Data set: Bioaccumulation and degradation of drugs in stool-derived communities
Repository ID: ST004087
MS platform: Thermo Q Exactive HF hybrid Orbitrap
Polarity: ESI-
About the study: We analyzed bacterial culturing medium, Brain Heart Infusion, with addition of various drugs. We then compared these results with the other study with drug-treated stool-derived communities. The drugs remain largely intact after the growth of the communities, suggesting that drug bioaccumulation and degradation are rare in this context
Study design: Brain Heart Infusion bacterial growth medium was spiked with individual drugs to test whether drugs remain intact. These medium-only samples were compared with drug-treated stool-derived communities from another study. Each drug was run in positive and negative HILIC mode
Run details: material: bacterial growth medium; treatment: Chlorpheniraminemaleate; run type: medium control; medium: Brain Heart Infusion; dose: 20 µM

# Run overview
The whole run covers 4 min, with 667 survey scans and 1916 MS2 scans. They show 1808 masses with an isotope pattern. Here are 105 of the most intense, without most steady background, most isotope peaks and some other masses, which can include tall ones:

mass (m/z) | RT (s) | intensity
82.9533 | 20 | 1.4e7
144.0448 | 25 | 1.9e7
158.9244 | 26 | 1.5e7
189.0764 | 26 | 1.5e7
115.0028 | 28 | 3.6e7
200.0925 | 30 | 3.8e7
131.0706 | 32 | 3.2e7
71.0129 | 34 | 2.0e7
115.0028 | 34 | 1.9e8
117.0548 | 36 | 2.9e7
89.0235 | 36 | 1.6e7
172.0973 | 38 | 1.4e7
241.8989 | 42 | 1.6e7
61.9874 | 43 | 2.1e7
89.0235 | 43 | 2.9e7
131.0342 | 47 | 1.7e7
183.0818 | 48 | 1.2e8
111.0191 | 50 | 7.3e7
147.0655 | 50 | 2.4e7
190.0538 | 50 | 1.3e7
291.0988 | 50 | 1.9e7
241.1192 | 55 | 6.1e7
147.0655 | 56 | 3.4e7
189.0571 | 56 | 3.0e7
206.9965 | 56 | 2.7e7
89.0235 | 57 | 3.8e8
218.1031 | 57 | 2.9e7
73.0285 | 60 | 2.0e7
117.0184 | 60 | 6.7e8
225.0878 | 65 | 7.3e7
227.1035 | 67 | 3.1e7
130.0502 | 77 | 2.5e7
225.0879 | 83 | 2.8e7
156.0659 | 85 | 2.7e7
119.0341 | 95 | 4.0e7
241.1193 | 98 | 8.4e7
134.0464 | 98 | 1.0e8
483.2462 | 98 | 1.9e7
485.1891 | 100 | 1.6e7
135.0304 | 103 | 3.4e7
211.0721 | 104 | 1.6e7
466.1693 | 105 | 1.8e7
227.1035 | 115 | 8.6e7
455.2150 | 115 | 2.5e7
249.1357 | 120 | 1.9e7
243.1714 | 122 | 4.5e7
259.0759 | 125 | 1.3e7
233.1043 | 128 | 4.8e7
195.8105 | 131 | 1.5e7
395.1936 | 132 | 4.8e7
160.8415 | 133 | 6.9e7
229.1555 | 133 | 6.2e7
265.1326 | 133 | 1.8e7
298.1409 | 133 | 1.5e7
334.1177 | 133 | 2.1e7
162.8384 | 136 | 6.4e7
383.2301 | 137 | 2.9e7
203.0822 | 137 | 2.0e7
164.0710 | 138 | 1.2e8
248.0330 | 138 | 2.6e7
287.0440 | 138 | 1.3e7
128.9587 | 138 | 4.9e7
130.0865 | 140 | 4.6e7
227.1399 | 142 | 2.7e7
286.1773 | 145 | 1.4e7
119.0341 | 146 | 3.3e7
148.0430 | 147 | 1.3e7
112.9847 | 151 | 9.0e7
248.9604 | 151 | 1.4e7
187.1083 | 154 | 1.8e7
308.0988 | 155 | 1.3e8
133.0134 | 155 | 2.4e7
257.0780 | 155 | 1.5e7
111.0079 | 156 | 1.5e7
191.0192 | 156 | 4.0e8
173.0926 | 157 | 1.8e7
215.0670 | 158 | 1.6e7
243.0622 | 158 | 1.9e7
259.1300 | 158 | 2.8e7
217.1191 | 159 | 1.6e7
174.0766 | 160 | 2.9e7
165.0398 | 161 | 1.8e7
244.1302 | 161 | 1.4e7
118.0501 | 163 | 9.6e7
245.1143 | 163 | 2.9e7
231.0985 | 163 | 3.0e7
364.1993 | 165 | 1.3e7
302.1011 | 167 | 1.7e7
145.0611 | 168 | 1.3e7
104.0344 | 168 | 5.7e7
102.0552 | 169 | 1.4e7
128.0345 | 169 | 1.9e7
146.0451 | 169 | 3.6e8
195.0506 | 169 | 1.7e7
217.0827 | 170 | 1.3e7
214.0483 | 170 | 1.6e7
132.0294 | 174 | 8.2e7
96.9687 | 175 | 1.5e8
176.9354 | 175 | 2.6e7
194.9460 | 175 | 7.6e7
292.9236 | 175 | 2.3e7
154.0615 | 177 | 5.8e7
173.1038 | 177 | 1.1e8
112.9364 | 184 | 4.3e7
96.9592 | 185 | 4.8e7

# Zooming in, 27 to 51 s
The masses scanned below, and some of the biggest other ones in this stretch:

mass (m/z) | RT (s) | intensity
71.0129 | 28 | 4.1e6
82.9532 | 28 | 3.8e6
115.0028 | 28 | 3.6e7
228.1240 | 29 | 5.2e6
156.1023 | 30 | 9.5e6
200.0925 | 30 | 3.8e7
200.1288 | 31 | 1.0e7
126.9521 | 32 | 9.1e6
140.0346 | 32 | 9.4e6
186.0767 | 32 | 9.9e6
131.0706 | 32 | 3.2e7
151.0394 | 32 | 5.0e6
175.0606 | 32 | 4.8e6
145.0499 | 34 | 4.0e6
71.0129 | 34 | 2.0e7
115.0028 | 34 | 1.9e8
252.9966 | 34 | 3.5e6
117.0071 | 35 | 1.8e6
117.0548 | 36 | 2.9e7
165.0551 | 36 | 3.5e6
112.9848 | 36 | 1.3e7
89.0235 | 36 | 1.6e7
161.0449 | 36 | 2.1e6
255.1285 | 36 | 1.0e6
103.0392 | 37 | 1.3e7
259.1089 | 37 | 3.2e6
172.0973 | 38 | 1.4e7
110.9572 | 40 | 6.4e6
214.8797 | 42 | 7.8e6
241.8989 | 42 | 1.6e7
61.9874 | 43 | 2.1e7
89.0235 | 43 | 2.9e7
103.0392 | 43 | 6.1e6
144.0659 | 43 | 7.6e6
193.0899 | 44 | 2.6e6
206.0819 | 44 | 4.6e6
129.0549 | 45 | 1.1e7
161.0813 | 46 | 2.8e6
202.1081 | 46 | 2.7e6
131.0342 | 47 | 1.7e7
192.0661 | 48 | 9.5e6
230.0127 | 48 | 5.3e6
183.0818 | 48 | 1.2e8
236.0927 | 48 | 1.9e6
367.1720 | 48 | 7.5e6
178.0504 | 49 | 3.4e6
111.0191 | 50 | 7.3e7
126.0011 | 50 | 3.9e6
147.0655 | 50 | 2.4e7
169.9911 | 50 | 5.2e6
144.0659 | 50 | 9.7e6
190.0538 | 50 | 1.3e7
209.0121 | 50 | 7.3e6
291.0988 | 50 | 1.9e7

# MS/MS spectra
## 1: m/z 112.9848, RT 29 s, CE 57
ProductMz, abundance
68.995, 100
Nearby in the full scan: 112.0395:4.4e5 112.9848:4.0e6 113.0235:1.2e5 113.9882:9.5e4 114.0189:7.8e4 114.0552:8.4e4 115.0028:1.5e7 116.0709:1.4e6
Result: [M-H]- of C2HF3O2, probably Trifluoroacetic acid, O=C(O)C(F)(F)F. This scan alone may not settle the call. (p = 0.77).
Chance of each structure for C2HF3O2 [M-H]-: 0.77 Trifluoroacetic acid, O=C(O)C(F)(F)F; 0.23 other
Peak assignments: 68.995 CF3-

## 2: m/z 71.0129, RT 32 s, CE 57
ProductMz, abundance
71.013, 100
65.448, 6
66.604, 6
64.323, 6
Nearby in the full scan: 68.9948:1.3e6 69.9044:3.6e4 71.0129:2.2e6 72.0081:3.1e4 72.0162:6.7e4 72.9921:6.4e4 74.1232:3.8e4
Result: Composition C3H3O2-; not identified further. May be an in-source fragment.

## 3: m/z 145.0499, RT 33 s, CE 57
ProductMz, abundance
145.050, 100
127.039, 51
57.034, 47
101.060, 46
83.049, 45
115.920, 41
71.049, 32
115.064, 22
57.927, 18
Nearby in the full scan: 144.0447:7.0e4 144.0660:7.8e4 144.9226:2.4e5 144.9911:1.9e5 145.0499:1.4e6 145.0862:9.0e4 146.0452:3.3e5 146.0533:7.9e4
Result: Tentative composition C6H9O4-. (p = 0.86).
Peak assignments: 145.050 C6H9O4- (precursor); 127.039 C6H7O3-; 101.060 C5H9O2-; 83.049 C5H7O-; 71.049 C4H7O-; 57.034 C3H5O-

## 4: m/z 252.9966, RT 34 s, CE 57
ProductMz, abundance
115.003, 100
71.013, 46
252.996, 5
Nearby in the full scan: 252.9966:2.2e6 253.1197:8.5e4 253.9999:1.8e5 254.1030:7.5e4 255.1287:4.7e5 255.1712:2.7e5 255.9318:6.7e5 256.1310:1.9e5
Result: No annotation.

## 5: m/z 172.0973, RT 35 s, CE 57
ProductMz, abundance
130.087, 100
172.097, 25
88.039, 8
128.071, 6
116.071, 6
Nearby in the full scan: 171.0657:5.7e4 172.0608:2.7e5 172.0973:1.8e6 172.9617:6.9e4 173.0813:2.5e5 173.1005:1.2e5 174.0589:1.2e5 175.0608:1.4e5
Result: Likely formula C8H15NO3 ([M-H]-, ion C8H14NO3-). (p = 0.99). Likely class: Carboxylic acids and derivatives.
Chance of each structure for C8H15NO3 [M-H]-: 0.44 N-acetyl-l-leucine, CC(=O)NC(CC(C)C)C(=O)O; 0.08 N-Acetyl-allo-isoleucine, CCC(C)C(NC(C)=O)C(=O)O; 0.48 other
Peak assignments: 172.097 C8H14NO3- (precursor); 130.087 C6H12NO2-; 128.071 C6H10NO2-; 116.071 C5H10NO2-; 88.039 C3H6NO2-

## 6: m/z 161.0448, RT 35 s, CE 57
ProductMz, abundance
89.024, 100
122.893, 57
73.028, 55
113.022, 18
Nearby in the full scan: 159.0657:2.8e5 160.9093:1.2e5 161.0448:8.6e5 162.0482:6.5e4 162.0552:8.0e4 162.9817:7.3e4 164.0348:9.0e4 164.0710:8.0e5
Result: Composition C6H9O5-; not identified further. (p = 0.99).
Peak assignments: 113.022 C5H5O3-; 89.024 C3H5O3-; 73.028 C3H5O2-

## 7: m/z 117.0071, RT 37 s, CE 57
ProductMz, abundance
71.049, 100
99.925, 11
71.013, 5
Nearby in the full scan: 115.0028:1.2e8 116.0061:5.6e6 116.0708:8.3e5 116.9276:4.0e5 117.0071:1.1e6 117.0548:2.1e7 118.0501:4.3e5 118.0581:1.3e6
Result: Tentative composition C4H2N2NaO-. Another ion of the same compound would help confirm this. Some main peaks are unassigned, so the spectrum may be mixed. The spectrum may be mixed.

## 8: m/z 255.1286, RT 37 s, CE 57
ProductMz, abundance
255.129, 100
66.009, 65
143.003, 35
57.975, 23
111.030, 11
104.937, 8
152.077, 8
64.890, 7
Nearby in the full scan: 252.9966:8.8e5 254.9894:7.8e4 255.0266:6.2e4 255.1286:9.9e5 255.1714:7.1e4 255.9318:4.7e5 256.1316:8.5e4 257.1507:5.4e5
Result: Likely formula C11H20N4OS ([M-H]-, ion C11H19N4OS-). (p = 0.95).
Peak assignments: 255.129 C11H19N4OS- (precursor); 57.975 CNS-

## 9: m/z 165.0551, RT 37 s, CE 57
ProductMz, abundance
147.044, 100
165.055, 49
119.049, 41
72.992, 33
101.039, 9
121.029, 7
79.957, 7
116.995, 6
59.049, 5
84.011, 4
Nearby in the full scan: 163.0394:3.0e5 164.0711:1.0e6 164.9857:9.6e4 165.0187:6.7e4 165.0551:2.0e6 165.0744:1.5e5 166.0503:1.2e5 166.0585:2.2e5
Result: Composition C9H9O3-; not identified further. (p = 1.00).
Peak assignments: 165.055 C9H9O3- (precursor); 147.044 C9H7O2-; 121.029 C7H5O2-; 119.049 C8H7O-; 101.039 C8H5-; 72.992 C2HO3-

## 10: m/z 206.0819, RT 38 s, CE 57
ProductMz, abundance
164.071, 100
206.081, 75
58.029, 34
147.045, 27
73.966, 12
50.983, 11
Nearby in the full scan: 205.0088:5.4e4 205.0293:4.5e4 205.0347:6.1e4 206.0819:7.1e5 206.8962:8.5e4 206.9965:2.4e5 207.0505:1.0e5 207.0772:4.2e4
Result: Composition C11H12NO3-; not identified further. (p = 1.00).
Peak assignments: 206.081 C11H12NO3- (precursor); 164.071 C9H10NO2-; 147.045 C9H7O2-; 58.029 C2H4NO-

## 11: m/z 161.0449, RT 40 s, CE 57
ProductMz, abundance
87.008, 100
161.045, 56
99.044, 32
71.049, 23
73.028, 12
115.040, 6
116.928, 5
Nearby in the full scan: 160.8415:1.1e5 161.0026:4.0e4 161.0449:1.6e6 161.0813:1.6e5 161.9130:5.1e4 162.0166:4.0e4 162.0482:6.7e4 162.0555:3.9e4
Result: Composition C6H9O5-; not identified further. (p = 1.00).
Peak assignments: 161.045 C6H9O5- (precursor); 115.040 C5H7O3-; 99.044 C5H7O2-; 87.008 C3H3O3-; 73.028 C3H5O2-; 71.049 C4H7O-

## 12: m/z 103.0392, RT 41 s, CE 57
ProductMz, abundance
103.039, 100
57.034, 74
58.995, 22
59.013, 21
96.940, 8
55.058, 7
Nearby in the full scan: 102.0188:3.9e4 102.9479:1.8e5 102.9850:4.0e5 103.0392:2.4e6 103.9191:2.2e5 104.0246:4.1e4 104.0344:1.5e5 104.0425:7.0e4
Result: Composition C4H7O3-; not identified further. (p = 0.99).
Peak assignments: 103.039 C4H7O3- (precursor); 59.013 C2H3O2-; 57.034 C3H5O-

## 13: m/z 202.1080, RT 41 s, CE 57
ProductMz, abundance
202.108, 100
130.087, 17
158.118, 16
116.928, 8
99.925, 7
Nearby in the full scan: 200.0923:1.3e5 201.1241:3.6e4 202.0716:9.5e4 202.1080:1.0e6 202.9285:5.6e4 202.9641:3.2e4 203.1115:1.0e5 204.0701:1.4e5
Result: Likely formula C9H17NO4 ([M-H]-, ion C9H16NO4-). (p = 0.98). Likely class: Carboxylic acids and derivatives.
Peak assignments: 202.108 C9H16NO4- (precursor); 158.118 C8H16NO2-; 130.087 C6H12NO2-

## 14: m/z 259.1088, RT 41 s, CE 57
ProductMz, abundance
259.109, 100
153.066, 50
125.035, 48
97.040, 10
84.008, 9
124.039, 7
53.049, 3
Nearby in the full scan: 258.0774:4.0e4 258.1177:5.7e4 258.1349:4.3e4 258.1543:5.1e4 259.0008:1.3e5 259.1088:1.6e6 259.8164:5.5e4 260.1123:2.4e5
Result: C14H16N2O3, seen as [M-H]-. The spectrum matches cyclo(tyrosyl-prolyl), c1(O)ccc(CC2N=C(O)C3CCCN3C2=O)cc1 (MSI level 2).
Peak assignments: 259.109 C14H15N2O3- (precursor); 153.066 C7H9N2O2- from *C1N=C(O)C2CCCN2C1=O; 125.035 C5H5N2O2-; 124.039 C6H6NO2-; 97.040 C4H5N2O-; 84.008 C3H2NO2-

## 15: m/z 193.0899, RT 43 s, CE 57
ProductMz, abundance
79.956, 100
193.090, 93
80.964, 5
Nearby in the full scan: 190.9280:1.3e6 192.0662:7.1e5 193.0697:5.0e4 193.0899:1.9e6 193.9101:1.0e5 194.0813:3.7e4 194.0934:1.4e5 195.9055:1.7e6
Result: Likely formula C8H18O3S ([M-H]-, ion C8H17O3S-). (p = 0.93). Likely class: Organic sulfonic acids and derivatives.
Chance of each structure for C8H18O3S [M-H]-: 0.48 octane-1-sulfonic acid, CCCCCCCCS(=O)(=O)O; 0.52 other
Peak assignments: 193.090 C8H17O3S- (precursor); 80.964 HO3S-

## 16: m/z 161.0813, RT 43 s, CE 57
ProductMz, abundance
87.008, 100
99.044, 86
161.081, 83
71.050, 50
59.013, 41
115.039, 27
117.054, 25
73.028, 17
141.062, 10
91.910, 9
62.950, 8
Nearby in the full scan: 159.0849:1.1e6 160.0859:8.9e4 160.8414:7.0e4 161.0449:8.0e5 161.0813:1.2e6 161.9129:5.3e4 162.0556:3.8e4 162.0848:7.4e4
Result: Composition C7H13O4-; not identified further. (p = 0.97).
Chance of each structure: 0.04 Mycarose, CC(O)C(O)C(C)(O)CC=O as [M-H]-; 0.04 3-hydroxy-2,2-dimethylbutanal, CC(O)C(C)(C)C=O as [M+HCOO]-; 0.03 2-but-1-enoxyethanol, CCC=COCCO as [M+HCOO]-; 0.89 other
Peak assignments: 161.081 C7H13O4- (precursor); 117.054 C5H9O3-; 115.039 C5H7O3-; 99.044 C5H7O2-; 87.008 C3H3O3-; 73.028 C3H5O2-; 71.050 C4H7O-; 59.013 C2H3O2-

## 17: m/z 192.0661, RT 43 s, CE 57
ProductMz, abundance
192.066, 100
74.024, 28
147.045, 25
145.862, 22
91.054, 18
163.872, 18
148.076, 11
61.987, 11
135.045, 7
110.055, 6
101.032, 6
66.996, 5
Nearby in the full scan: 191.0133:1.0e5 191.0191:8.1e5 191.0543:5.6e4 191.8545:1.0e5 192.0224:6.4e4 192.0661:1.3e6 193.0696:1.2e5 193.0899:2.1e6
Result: Composition C10H10NO3-; not identified further. (p = 0.99).
Peak assignments: 192.066 C10H10NO3- (precursor); 148.076 C9H10NO-; 147.045 C9H7O2-; 135.045 C8H7O2-; 91.054 C7H7-; 74.024 C2H4NO2-

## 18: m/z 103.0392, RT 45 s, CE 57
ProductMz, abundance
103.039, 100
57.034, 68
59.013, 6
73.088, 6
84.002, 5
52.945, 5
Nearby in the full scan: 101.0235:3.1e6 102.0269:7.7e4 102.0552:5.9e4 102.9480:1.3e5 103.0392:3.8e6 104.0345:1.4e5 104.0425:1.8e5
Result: Composition C4H7O3-; not identified further. (p = 0.92).
Peak assignments: 103.039 C4H7O3- (precursor); 59.013 C2H3O2-; 57.034 C3H5O-

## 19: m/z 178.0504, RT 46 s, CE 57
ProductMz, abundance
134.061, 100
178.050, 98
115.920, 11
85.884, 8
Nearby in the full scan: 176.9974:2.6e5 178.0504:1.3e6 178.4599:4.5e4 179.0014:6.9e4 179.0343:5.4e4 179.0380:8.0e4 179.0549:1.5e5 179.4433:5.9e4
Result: Likely formula C9H9NO3 ([M-H]-, ion C9H8NO3-). (p = 0.92).
Chance of each structure for C9H9NO3 [M-H]-: 0.36 4-Acetamidobenzoic acid, CC(=O)Nc1ccc(C(=O)O)cc1; 0.05 Hippuric acid, O=C(O)CNC(=O)c1ccccc1; 0.59 other
Peak assignments: 178.050 C9H8NO3- (precursor); 134.061 C8H8NO-

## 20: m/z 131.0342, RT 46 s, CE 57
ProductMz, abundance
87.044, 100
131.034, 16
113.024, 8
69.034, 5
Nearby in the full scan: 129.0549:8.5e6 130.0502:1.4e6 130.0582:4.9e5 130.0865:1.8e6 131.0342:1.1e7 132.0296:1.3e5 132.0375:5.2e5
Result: Composition C5H7O4-; not identified further. (p = 1.00).
Peak assignments: 131.034 C5H7O4- (precursor); 113.024 C5H5O3-; 87.044 C4H7O2-; 69.034 C4H5O-

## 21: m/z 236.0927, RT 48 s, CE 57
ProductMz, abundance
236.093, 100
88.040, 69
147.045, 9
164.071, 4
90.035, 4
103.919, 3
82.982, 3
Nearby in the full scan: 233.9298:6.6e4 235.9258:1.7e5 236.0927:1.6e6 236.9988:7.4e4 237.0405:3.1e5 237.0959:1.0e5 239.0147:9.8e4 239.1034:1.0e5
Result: Likely formula C12H15NO4 ([M-H]-, ion C12H14NO4-). (p = 0.97). Likely class: Carboxylic acids and derivatives.
Chance of each structure for C12H15NO4 [M-H]-: 0.13 1-carboxyethylphenylalanine, CC(NC(Cc1ccccc1)C(=O)O)C(=O)O; 0.04 2-[(2-methoxyacetyl)amino]-3-phenylpropanoic acid, COCC(=O)NC(Cc1ccccc1)C(=O)O; 0.83 other
Peak assignments: 236.093 C12H14NO4- (precursor); 164.071 C9H10NO2-; 147.045 C9H7O2-; 90.035 C6H4N-; 88.040 C3H6NO2-

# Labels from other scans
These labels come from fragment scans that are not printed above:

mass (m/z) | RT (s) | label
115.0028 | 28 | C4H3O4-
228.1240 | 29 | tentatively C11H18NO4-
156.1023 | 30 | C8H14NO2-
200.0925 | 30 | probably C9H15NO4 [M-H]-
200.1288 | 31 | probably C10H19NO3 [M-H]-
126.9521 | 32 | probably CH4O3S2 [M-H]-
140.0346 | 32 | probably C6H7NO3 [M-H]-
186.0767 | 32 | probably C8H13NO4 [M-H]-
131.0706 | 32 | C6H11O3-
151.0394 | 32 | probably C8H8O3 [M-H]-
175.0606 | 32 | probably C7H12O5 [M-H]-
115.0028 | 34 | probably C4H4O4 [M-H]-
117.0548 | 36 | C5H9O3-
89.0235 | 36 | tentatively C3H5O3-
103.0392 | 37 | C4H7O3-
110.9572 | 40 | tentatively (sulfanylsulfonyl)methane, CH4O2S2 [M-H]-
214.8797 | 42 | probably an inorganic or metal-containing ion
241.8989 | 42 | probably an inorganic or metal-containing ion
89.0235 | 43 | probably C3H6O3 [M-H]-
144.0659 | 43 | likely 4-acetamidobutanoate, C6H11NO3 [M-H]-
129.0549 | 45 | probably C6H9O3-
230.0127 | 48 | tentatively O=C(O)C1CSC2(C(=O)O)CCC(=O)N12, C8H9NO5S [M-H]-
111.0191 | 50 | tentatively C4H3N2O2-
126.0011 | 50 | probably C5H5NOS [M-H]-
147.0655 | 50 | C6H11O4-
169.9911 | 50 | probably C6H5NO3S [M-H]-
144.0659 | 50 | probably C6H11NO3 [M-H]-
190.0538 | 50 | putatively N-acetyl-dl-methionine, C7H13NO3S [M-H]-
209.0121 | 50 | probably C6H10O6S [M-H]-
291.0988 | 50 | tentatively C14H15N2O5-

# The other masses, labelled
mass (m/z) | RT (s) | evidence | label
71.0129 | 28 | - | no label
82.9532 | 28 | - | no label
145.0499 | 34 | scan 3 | tentatively C6H9O4-
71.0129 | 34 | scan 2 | probably C3H3O2-
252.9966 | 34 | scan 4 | no label
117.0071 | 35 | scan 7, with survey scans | probably an isotope peak of 115.0028, and not the ion that its scan alone suggests
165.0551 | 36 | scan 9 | C9H9O3-
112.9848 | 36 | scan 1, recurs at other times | likely Trifluoroacetic acid, C2HF3O2 [M-H]-, usually a lab contaminant (perhaps background, or a peak's tail)
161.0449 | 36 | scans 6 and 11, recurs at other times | C6H9O5- (perhaps background, or a peak's tail)
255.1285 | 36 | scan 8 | probably C11H20N4OS [M-H]-
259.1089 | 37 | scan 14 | putatively cyclo(tyrosyl-prolyl), C14H16N2O3 [M-H]-
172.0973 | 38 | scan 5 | probably C8H15NO3 [M-H]-
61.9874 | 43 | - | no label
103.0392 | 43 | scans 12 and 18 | C4H7O3-
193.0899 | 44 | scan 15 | probably C8H18O3S [M-H]-
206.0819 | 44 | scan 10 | C11H12NO3-
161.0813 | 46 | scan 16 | C7H13O4-
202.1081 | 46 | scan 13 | probably C9H17NO4 [M-H]-
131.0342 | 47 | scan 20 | C5H7O4-
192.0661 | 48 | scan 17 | C10H10NO3-
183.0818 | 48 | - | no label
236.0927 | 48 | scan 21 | probably C12H15NO4 [M-H]-
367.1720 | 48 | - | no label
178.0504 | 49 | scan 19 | probably C9H9NO3 [M-H]-